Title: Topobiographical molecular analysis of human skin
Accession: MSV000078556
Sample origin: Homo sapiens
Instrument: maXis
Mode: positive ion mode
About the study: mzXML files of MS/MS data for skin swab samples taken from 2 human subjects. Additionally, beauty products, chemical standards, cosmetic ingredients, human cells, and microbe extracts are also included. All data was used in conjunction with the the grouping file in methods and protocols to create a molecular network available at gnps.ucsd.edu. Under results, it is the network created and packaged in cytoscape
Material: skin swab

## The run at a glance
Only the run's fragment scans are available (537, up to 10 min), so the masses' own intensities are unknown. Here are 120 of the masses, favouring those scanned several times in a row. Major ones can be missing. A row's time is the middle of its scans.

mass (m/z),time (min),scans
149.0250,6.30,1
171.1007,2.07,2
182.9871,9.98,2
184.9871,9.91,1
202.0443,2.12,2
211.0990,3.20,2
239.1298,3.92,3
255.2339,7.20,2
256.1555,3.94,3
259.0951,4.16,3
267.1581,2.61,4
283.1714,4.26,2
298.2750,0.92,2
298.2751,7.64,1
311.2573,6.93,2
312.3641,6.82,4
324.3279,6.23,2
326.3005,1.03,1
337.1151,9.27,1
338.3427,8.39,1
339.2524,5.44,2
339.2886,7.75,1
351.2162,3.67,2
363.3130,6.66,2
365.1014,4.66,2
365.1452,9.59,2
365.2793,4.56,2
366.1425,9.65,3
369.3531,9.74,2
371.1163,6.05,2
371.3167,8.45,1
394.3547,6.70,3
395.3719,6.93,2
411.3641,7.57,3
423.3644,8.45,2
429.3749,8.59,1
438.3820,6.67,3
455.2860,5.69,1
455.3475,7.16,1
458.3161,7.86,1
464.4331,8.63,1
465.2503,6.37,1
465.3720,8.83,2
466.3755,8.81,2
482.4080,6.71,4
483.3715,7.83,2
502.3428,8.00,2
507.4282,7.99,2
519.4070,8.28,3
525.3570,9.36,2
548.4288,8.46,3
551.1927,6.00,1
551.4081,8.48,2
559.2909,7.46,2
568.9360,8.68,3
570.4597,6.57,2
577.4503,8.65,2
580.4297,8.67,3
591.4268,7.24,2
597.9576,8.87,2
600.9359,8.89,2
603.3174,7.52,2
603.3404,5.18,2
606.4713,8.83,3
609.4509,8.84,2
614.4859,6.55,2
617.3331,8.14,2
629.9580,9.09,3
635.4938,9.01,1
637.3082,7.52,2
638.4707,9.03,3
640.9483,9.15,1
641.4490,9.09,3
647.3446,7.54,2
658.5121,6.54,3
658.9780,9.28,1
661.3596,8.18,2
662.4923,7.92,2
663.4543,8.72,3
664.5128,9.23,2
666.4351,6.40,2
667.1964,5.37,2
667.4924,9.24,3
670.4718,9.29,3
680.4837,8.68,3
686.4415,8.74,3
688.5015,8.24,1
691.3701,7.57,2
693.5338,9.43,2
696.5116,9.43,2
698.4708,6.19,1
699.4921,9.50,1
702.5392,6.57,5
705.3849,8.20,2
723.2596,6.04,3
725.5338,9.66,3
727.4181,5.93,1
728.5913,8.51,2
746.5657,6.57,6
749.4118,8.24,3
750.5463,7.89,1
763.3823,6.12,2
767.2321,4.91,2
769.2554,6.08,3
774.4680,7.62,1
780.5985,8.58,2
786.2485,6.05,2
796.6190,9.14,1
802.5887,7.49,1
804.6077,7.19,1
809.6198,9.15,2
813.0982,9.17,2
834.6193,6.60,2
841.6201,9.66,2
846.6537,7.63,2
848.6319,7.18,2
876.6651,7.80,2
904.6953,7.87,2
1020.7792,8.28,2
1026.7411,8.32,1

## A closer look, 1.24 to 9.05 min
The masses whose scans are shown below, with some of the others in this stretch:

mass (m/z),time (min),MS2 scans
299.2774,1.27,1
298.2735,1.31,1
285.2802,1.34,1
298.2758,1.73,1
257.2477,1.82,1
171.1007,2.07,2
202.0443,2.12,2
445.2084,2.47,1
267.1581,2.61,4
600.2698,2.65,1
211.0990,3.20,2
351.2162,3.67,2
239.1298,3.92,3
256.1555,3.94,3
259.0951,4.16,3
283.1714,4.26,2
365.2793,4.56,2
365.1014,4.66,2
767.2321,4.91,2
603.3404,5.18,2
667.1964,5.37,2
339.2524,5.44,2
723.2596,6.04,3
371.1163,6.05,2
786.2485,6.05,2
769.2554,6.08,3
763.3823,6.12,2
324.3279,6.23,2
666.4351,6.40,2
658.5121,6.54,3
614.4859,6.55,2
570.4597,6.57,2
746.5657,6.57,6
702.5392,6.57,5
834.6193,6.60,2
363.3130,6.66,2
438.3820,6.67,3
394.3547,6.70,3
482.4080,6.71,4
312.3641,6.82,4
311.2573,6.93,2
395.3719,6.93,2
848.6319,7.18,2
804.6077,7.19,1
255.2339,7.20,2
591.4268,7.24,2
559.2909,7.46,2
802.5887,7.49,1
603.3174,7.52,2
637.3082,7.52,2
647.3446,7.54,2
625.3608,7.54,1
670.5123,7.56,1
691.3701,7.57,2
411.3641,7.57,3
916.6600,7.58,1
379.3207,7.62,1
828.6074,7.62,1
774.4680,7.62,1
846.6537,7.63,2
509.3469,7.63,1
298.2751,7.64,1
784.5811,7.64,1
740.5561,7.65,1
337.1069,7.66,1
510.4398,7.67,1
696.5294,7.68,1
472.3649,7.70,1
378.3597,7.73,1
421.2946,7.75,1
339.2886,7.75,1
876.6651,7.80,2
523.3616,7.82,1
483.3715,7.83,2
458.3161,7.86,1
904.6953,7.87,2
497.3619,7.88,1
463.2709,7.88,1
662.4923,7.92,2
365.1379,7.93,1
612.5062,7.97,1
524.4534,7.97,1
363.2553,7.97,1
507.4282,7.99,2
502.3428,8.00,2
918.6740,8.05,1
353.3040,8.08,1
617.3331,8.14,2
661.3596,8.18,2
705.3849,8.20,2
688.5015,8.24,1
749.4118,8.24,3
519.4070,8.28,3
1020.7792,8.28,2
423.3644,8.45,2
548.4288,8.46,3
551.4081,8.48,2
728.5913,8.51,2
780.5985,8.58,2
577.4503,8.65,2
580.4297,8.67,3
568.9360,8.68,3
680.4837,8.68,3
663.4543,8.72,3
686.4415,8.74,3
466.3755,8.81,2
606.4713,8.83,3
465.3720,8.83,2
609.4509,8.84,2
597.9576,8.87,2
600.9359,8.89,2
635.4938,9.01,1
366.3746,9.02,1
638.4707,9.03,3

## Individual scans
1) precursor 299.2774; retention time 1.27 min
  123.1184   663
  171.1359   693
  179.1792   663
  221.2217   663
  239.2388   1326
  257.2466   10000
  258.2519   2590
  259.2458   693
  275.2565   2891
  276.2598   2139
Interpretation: Tentative composition C18H36NO2+. The selected precursor is its M+1 isotope peak.

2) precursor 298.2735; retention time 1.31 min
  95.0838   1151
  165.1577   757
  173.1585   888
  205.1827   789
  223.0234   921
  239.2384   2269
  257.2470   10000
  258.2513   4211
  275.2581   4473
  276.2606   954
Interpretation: Tentative composition C18H36NO2+. A better scan would help confirm this.
Fragment ions:
95.0838: C7H11+
239.2384: C16H31O+ (C2H5NO lost)
257.2470: C16H33O2+ (C2H3N lost)

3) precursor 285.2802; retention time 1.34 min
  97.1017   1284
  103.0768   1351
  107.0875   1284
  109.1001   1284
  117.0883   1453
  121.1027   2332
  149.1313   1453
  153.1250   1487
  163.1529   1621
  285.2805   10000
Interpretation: Tentative composition C18H37O2+. A better scan would help confirm this.

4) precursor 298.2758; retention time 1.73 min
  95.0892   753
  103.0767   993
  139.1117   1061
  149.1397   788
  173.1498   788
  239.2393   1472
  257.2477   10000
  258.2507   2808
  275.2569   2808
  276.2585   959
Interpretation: Tentative composition C18H36NO2+.
Fragment ions:
139.1117: C9H15O+
257.2477: C16H33O2+ (C2H3N lost)

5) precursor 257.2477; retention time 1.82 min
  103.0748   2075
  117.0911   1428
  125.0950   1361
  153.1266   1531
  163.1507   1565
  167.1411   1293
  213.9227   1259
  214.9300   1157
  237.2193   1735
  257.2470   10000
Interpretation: Ion formula C16H33O2+; adduct and structure open.

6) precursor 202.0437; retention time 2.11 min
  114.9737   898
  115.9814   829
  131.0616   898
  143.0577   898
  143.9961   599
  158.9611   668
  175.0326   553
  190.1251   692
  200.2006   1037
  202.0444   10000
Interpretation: Tentative composition C10H8N3S+.

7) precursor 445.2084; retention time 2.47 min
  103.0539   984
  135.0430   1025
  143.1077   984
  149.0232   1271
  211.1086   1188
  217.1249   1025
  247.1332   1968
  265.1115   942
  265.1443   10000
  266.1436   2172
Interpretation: C21H33O10+; most likely C21H32O10 as [M+H]+. No structure assigned.
Ranked candidates for C21H32O10 [M+H]+:
41% dihydrophaseic acid 4-O-glucoside, CC(C=CC1(O)C2(C)COC1(C)CC(OC1OC(CO)C(O)C(O)C1O)C2)=CC(=O)O
59% something else
Fragment ions:
103.0539: C8H7+
135.0430: C8H7O2+
143.1077: C8H15O2+
149.0232: C8H5O3+
211.1086: C15H15O+
247.1332: C15H19O3+
265.1443: C15H21O4+

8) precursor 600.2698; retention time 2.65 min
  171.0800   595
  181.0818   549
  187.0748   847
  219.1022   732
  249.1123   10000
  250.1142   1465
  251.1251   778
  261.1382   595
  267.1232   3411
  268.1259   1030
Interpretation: [M+NH4]+ of C28H38O13; a weak lead is Lyoniresinol 9'-glucoside, COc1cc(C2c3c(cc(OC)c(O)c3OC)CC(CO)C2COC2OC(CO)C(O)C(O)C2O)cc(OC)c1O or something close to it.
Fragment ions:
171.0800: C12H11O+
187.0748: C12H11O2+
219.1022: C13H15O3+
249.1123: C14H17O4+
251.1251: C14H19O4+
267.1232: C14H19O5+

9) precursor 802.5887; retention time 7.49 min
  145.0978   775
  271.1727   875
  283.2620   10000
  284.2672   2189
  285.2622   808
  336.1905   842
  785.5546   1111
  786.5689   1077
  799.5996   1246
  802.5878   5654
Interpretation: Tentative composition C40H84NO14+. Another ion of the same compound would help confirm this.
Fragment ions:
283.2620: C18H35O2+
785.5546: C40H81O14+ (NH3 lost)
802.5878: C40H84NO14+ precursor

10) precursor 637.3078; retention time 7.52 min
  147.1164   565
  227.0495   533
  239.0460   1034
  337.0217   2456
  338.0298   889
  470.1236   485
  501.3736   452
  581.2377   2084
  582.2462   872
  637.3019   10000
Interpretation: [M+Na]+ of C23H46N6O13; a weak lead is Neomycin, NCC1OC(OC2C(CO)OC(OC3C(O)C(N)CC(N)C3OC3OC(CN)C(O)C(O)C3N)C2O)C(N)C(O)C1O or something close to it.
Fragment ions:
147.1164: C11H15+
581.2377: C19H38N6NaO13+ (C4H8 lost)
637.3019: C23H46N6NaO13+ precursor

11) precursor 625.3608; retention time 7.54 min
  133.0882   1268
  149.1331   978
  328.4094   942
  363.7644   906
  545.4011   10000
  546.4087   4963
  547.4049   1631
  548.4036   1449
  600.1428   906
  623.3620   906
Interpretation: C28H58NaO11S+; most likely C28H58O11S as [M+Na]+. No structure assigned. A better scan would help confirm this.
Ranked candidates for C28H58O11S [M+Na]+:
36% CCCCCCCCCCCCCCOCCOCCOCCOCCOCCOCCOCCOS(=O)(=O)O
64% something else
Fragment ions:
149.1331: C11H17+
545.4011: C28H58NaO8+ (SO3 lost)

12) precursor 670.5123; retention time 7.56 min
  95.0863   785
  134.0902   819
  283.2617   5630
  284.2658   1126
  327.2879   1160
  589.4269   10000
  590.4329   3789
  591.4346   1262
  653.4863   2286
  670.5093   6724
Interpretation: [M+NH4]+ of C34H68O11; a weak lead is CCCCCCCCCCCCCCCC(=O)OCCOCCOCCOCCOCCOCCOCCOCCOCCO or something close to it. A better scan would help confirm this.
Fragment ions:
95.0863: C7H11+
283.2617: C18H35O2+
327.2879: C20H39O3+
589.4269: C32H61O9+
653.4863: C34H69O11+ (NH3 lost)
670.5093: C34H72NO11+ precursor

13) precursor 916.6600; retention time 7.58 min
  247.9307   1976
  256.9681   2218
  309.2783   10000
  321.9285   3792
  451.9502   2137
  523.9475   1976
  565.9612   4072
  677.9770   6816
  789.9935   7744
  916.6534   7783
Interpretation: Tentative composition C50H95NO11P+. Another ion of the same compound would help confirm this. Some main peaks are unassigned, so the spectrum may be mixed.

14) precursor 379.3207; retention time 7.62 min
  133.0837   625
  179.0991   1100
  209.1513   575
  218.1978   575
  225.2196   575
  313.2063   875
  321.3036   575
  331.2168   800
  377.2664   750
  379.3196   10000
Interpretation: Tentative composition C22H44NaO3+. Another ion of the same compound would help confirm this.

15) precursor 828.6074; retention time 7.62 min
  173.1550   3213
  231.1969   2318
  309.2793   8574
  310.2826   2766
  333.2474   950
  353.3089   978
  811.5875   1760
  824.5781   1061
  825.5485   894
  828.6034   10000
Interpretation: Tentative composition C42H86NO14+. A better scan would help confirm this.
Fragment ions:
309.2793: C20H37O2+
828.6034: C42H86NO14+ precursor

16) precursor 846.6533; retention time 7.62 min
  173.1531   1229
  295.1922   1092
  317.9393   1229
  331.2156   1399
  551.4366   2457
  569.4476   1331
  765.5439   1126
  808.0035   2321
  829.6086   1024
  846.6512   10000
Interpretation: Tentative composition C43H92NO14+. A better scan would help confirm this.

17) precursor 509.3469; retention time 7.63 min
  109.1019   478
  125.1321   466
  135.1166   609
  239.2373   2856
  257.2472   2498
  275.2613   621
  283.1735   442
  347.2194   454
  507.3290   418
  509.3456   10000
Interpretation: Tentative composition C27H50NaO7+.
Fragment ions:
109.1019: C8H13+
125.1321: C9H17+
135.1166: C10H15+
239.2373: C16H31O+
257.2472: C16H33O2+
283.1735: C12H27O7+
347.2194: C19H32NaO4+
509.3456: C27H50NaO7+ precursor

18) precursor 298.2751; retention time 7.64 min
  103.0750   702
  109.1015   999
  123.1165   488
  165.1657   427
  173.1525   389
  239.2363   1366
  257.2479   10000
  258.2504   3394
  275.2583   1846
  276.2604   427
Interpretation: Tentative composition C18H36NO2+. A better scan would help confirm this.
Fragment ions:
103.0750: C5H11O2+
109.1015: C8H13+
123.1165: C9H15+
239.2363: C16H31O+ (C2H5NO lost)
257.2479: C16H33O2+ (C2H3N lost)

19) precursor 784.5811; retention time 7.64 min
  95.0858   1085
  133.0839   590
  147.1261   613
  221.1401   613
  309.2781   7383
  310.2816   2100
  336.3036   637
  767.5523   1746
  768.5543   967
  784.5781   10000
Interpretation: C40H82NO13+; most likely C40H78O13 as [M+NH4]+. No structure assigned. A better scan would help confirm this.
Ranked candidates for C40H78O13 [M+NH4]+:
15% CCCCCCCCC=CCCCCCCCC(=O)OCCOCCOCCOCCOCCOCCOCCOCCOCCOCCOCCO (in silico)
85% something else
Fragment ions:
95.0858: C7H11+
133.0839: C6H13O3+
309.2781: C20H37O2+
767.5523: C40H79O13+ (NH3 lost)
784.5781: C40H82NO13+ precursor

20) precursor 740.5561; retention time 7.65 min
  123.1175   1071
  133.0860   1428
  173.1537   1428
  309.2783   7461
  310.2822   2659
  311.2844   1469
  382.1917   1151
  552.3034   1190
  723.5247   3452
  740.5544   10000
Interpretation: C38H78NO12+; most likely C38H74O12 as [M+NH4]+. No structure assigned. A better scan would help confirm this.
Ranked candidates for C38H74O12 [M+NH4]+:
16% CCCCCCCCC=CCCCCCCCC(=O)OCCOCCOCCOCCOCCOCCOCCOCCOCCOCCO (in silico)
84% something else
Fragment ions:
123.1175: C9H15+
133.0860: C6H13O3+
173.1537: C10H21O2+
309.2783: C20H37O2+
723.5247: C38H75O12+ (NH3 lost)
740.5544: C38H78NO12+ precursor

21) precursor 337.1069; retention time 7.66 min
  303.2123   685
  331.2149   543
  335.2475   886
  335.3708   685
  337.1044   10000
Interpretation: Tentative composition C20H17O5+.

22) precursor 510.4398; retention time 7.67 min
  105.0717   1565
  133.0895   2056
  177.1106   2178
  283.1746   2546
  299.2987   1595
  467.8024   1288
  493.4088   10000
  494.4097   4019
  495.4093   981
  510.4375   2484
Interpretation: Tentative composition C27H60NO7+. A better scan would help confirm this.
Fragment ions:
283.1746: C12H27O7+
493.4088: C27H57O7+ (NH3 lost)
510.4375: C27H60NO7+ precursor

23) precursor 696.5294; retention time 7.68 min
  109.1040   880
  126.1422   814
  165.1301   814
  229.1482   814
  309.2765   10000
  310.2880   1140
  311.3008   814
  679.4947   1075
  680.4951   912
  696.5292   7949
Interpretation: C36H74NO11+; most likely C36H70O11 as [M+NH4]+. No structure assigned. A better scan would help confirm this.
Ranked candidates for C36H70O11 [M+NH4]+:
47% CCCCCCCCC=CCCCCCCCC(=O)OCCOCCOCCOCCOCCOCCOCCOCCOCCO
53% something else
Fragment ions:
309.2765: C20H37O2+
679.4947: C36H71O11+ (NH3 lost)
680.4951: C35H70NO11+ (CH4 lost)
696.5292: C36H74NO11+ precursor

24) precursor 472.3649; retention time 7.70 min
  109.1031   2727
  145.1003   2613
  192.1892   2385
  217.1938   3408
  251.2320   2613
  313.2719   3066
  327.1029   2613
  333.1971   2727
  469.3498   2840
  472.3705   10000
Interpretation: Tentative composition C24H51NNaO6+. Another ion of the same compound would help confirm this.

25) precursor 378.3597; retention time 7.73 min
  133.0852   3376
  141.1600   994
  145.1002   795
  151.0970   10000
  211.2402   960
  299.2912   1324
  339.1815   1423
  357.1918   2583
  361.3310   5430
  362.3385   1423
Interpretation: C21H48NO4+; most likely C21H44O4 as [M+NH4]+. No structure assigned. A better scan would help confirm this.
Ranked candidates for C21H44O4 [M+NH4]+:
19% 2-[2-(2-pentadecoxyethoxy)ethoxy]ethanol, CCCCCCCCCCCCCCCOCCOCCOCCO
3% CC(C)CCCCCCCCCCCCOCCOCCOCCO (in silico)
78% something else
Fragment ions:
151.0970: C6H15O4+
299.2912: C19H39O2+
361.3310: C21H45O4+ (NH3 lost)

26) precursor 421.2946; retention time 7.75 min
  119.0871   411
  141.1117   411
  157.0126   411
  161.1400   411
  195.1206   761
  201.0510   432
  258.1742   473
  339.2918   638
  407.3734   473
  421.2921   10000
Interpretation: Tentative composition C23H42NaO5+. Another ion of the same compound would help confirm this.

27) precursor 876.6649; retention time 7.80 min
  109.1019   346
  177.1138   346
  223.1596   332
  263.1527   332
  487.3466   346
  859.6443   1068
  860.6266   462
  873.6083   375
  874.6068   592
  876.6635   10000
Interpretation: Ion formula C44H94NO15+; adduct and structure open. A better scan would help confirm this.

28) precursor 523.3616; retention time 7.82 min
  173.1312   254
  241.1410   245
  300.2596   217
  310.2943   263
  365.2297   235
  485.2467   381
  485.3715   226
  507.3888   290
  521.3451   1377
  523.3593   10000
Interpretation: Ion formula C28H52NaO7+; adduct and structure open. Another ion of the same compound would help confirm this.

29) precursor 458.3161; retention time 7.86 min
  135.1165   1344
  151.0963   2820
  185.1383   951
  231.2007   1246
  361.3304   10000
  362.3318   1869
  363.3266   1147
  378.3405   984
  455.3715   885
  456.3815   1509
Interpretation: [M+NH4]+ of C21H44O7S; a weak lead is 2-[2-(2-pentadecoxyethoxy)ethoxy]ethyl hydrogen sulfate, CCCCCCCCCCCCCCCOCCOCCOCCOS(=O)(=O)O or something close to it. Class: Organic sulfuric acids and derivatives. A better scan would help confirm this.
Fragment ions:
135.1165: C10H15+
151.0963: C6H15O4+
361.3304: C21H45O4+ (H3NO3S lost)

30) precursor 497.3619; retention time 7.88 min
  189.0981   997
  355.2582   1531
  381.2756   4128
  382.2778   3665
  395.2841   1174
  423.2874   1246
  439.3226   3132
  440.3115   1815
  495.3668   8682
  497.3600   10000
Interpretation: Tentative composition C30H50NaO4+. Another ion of the same compound would help confirm this.

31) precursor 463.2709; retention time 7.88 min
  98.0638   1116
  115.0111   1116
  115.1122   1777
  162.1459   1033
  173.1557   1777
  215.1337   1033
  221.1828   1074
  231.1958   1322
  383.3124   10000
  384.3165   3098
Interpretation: Appears at about the same time as scan 29, and the two masses fit one molecule, C21H44O7S, as [M+NH4]+ there and [M+Na]+ here. That would make the ion C21H44NaO7S+.
Ranked candidates for C21H44O7S [M+Na]+:
46% 2-[2-(2-pentadecoxyethoxy)ethoxy]ethyl hydrogen sulfate, CCCCCCCCCCCCCCCOCCOCCOCCOS(=O)(=O)O
54% something else
Fragment ions:
115.1122: C7H15O+
231.1958: C13H27O3+
383.3124: C21H44NaO4+ (SO3 lost)

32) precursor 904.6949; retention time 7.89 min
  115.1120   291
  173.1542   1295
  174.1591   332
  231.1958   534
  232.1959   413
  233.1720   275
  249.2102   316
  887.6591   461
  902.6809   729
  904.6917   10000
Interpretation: Tentative composition C46H98NO15+. Another ion of the same compound would help confirm this.
Fragment ions:
115.1120: C7H15O+
173.1542: C10H21O2+
231.1958: C13H27O3+
233.1720: C12H25O4+
887.6591: C46H95O15+ (NH3 lost)
904.6917: C46H98NO15+ precursor

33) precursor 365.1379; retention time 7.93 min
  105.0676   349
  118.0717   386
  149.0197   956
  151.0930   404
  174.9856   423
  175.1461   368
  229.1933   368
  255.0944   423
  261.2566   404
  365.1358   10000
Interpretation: Ion formula C20H22NaO5+; adduct and structure open. Another ion of the same compound would help confirm this.

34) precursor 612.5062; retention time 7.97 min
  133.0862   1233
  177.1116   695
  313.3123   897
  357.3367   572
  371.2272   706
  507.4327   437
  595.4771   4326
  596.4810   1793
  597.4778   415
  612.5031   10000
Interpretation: C32H70NO9+; most likely C32H66O9 as [M+NH4]+. No structure assigned.
Ranked candidates for C32H66O9 [M+NH4]+:
52% CCCCCCCCCCCCCCCCOCCOCCOCCOCCOCCOCCOCCOCCO
48% something else
Fragment ions:
371.2272: C16H35O9+
595.4771: C32H67O9+ (NH3 lost)
612.5031: C32H70NO9+ precursor

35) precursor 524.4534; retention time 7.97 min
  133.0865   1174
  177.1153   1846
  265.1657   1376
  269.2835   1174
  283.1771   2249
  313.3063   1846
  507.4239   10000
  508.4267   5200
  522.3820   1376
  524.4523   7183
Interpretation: Ion formula C28H62NO7+; adduct and structure open. A better scan would help confirm this.

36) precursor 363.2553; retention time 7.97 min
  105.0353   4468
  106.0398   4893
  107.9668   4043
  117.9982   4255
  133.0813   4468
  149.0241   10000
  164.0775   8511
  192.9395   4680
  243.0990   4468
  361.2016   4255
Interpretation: Tentative composition C22H35O4+. A better scan would help confirm this. Some main peaks are unassigned, so the spectrum may be mixed.

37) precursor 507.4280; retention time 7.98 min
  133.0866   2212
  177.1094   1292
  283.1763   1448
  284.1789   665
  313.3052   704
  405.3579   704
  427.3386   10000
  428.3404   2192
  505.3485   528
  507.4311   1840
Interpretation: Tentative composition C28H59O7+. Another ion of the same compound would help confirm this.
Fragment ions:
283.1763: C12H27O7+
313.3052: C20H41O2+
405.3579: C23H49O5+
427.3386: C25H47O5+

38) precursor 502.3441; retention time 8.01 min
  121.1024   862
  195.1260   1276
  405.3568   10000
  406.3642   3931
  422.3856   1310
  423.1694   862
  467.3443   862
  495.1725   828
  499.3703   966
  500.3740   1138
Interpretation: [M+NH4]+ of C23H48O8S; a weak lead is CCCCCCCCCCCCCCCOCCOCCOCCOCCOS(=O)(=O)O or something close to it. A better scan would help confirm this.
Fragment ions:
121.1024: C9H13+
405.3568: C23H49O5+ (H3NO3S lost)

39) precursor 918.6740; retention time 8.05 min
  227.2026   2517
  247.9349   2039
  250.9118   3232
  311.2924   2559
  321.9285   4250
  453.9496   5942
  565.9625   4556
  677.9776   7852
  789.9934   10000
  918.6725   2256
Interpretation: Tentative composition C46H96NO16+. A better scan would help confirm this. Some main peaks are unassigned, so the spectrum may be mixed.

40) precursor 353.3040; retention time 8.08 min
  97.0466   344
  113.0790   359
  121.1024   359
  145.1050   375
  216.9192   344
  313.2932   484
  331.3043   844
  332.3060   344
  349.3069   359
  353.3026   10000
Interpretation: Tentative composition C20H42NaO3+. Another ion of the same compound would help confirm this.

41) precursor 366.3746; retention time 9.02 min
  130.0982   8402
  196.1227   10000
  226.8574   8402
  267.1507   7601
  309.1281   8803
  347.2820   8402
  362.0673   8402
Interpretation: Tentative composition C24H48NO+. A better scan would help confirm this.

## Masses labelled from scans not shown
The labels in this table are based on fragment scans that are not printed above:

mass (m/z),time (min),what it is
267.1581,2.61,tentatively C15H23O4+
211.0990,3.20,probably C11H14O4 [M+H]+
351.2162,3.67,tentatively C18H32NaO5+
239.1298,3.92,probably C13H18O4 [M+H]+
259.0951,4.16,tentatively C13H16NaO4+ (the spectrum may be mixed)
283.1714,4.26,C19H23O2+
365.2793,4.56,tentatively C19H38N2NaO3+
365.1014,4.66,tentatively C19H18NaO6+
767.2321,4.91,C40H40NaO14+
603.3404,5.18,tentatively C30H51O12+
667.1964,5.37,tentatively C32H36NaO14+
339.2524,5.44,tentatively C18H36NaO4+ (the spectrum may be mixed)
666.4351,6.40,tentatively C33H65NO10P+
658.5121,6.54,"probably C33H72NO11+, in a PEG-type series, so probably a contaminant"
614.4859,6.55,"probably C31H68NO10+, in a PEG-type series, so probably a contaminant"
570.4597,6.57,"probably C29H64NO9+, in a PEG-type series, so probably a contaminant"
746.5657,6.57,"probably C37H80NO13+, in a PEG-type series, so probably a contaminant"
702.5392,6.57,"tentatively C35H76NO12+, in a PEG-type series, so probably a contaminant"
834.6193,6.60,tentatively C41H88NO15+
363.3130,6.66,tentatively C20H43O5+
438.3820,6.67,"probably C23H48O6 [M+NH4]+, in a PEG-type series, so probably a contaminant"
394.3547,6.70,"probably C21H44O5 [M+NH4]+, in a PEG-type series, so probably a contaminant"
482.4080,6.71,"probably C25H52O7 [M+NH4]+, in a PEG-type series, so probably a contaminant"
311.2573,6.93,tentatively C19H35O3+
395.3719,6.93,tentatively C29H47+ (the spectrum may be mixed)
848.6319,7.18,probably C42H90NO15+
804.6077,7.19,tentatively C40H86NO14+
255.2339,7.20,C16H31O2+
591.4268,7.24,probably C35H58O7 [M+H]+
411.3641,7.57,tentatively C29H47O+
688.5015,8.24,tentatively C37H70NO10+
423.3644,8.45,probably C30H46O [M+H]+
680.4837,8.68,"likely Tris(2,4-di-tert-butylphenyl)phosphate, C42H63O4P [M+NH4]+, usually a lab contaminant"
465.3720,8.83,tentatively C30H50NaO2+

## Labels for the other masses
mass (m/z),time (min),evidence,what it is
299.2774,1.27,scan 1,perhaps an isotope peak of C18H36NO2+
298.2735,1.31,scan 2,tentatively C18H36NO2+
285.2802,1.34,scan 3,tentatively C18H37O2+
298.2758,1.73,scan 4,tentatively C18H36NO2+
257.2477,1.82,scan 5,probably C16H33O2+
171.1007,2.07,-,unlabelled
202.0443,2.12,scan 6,tentatively C10H8N3S+
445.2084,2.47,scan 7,probably C21H32O10 [M+H]+
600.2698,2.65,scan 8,"tentatively Lyoniresinol 9'-glucoside or an isomer, C28H38O13 [M+NH4]+"
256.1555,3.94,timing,probably [M+NH4]+ of the molecule that gives 239.1298 (C13H18O4)
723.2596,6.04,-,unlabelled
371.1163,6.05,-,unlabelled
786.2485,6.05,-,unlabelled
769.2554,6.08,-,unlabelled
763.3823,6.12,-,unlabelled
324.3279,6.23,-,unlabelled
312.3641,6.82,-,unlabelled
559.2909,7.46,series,"probably a PEG-type polymer or detergent, one of a series with steps of C2H4O"
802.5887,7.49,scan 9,tentatively C40H84NO14+
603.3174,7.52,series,"probably a PEG-type polymer or detergent, one of a series with steps of C2H4O"
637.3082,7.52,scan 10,"tentatively Neomycin or an isomer, C23H46N6O13 [M+Na]+"
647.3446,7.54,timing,probably [M+2Na-H]+ of the molecule that gives 625.3608 (C28H58O11S)
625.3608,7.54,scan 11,probably C28H58O11S [M+Na]+
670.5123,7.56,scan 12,"tentatively CCCCCCCCCCCCCCCC(=O)OCCOCCOCCOCCOCCOCCOCCOCCOCCO or an isomer, C34H68O11 [M+NH4]+, usually a lab contaminant"
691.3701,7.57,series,"probably a PEG-type polymer or detergent, one of a series with steps of C2H4O"
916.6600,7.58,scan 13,tentatively C50H95NO11P+ (the spectrum may be mixed)
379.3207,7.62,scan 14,tentatively C22H44NaO3+
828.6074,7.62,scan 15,tentatively C42H86NO14+
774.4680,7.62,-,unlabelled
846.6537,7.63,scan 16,tentatively C43H92NO14+
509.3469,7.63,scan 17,tentatively C27H50NaO7+
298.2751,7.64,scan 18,tentatively C18H36NO2+
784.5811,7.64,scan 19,probably C40H78O13 [M+NH4]+
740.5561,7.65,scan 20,probably C38H74O12 [M+NH4]+
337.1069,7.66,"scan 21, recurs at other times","tentatively C20H17O5+ (perhaps background, or a peak's tail)"
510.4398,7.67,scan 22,tentatively C27H60NO7+
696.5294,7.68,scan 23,probably C36H70O11 [M+NH4]+
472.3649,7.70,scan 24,tentatively C24H51NNaO6+
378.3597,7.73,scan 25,probably C21H44O4 [M+NH4]+
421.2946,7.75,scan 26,tentatively C23H42NaO5+
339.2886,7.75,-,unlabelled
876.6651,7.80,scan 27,probably C44H94NO15+
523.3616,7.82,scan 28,probably C28H52NaO7+
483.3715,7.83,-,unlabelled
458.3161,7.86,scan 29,"tentatively 2-[2-(2-pentadecoxyethoxy)ethoxy]ethyl hydrogen sulfate or an isomer, C21H44O7S [M+NH4]+, usually a lab contaminant"
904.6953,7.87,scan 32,tentatively C46H98NO15+
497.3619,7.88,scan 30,tentatively C30H50NaO4+
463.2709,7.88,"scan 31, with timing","probably [M+Na]+ of the molecule that gives 458.3161 (C21H44O7S), usually a lab contaminant"
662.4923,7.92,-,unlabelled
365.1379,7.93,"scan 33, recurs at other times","probably C20H22NaO5+ (perhaps background, or a peak's tail)"
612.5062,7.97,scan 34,"probably C32H66O9 [M+NH4]+, in a PEG-type series, so probably a contaminant"
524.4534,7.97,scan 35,"probably C28H62NO7+, in a PEG-type series, so probably a contaminant"
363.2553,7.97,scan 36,tentatively C22H35O4+ (the spectrum may be mixed)
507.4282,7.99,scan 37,tentatively C28H59O7+
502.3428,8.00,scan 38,"tentatively CCCCCCCCCCCCCCCOCCOCCOCCOCCOS(=O)(=O)O or an isomer, C23H48O8S [M+NH4]+, usually a lab contaminant"
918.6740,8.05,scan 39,tentatively C46H96NO16+ (the spectrum may be mixed)
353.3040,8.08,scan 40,tentatively C20H42NaO3+
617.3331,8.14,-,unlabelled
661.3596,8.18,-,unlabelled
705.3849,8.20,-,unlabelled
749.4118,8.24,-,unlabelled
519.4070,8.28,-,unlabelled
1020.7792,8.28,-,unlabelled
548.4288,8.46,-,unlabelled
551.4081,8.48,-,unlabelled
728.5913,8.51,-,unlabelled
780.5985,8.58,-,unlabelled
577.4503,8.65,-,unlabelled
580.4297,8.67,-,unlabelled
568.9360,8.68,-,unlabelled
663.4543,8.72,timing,"probably [M+H]+ of the molecule that gives 680.4837 (likely Tris(2,4-di-tert-butylphenyl)phosphate), usually a lab contaminant"
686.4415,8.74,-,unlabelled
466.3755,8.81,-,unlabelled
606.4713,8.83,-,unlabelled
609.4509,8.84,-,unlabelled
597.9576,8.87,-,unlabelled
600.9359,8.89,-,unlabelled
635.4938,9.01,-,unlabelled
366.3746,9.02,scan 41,tentatively C24H48NO+
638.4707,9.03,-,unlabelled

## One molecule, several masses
- At 3.92 min, 2 masses probably come from one molecule, C13H18O4: 239.1298 [M+H]+ and 256.1555 [M+NH4]+.
- At 7.54 min, 2 masses probably come from one molecule, C28H58O11S: 625.3608 [M+Na]+ and 647.3446 [M+2Na-H]+.
- At 7.86 min, 2 masses probably come from one molecule, tentatively 2-[2-(2-pentadecoxyethoxy)ethoxy]ethyl hydrogen sulfate or an isomer (C21H44O7S), usually a lab contaminant: 458.3161 [M+NH4]+ and 463.2709 [M+Na]+.
- At 8.68 min, 2 masses probably come from one molecule, likely Tris(2,4-di-tert-butylphenyl)phosphate (C42H63O4P), usually a lab contaminant: 680.4837 [M+NH4]+ and 663.4543 [M+H]+.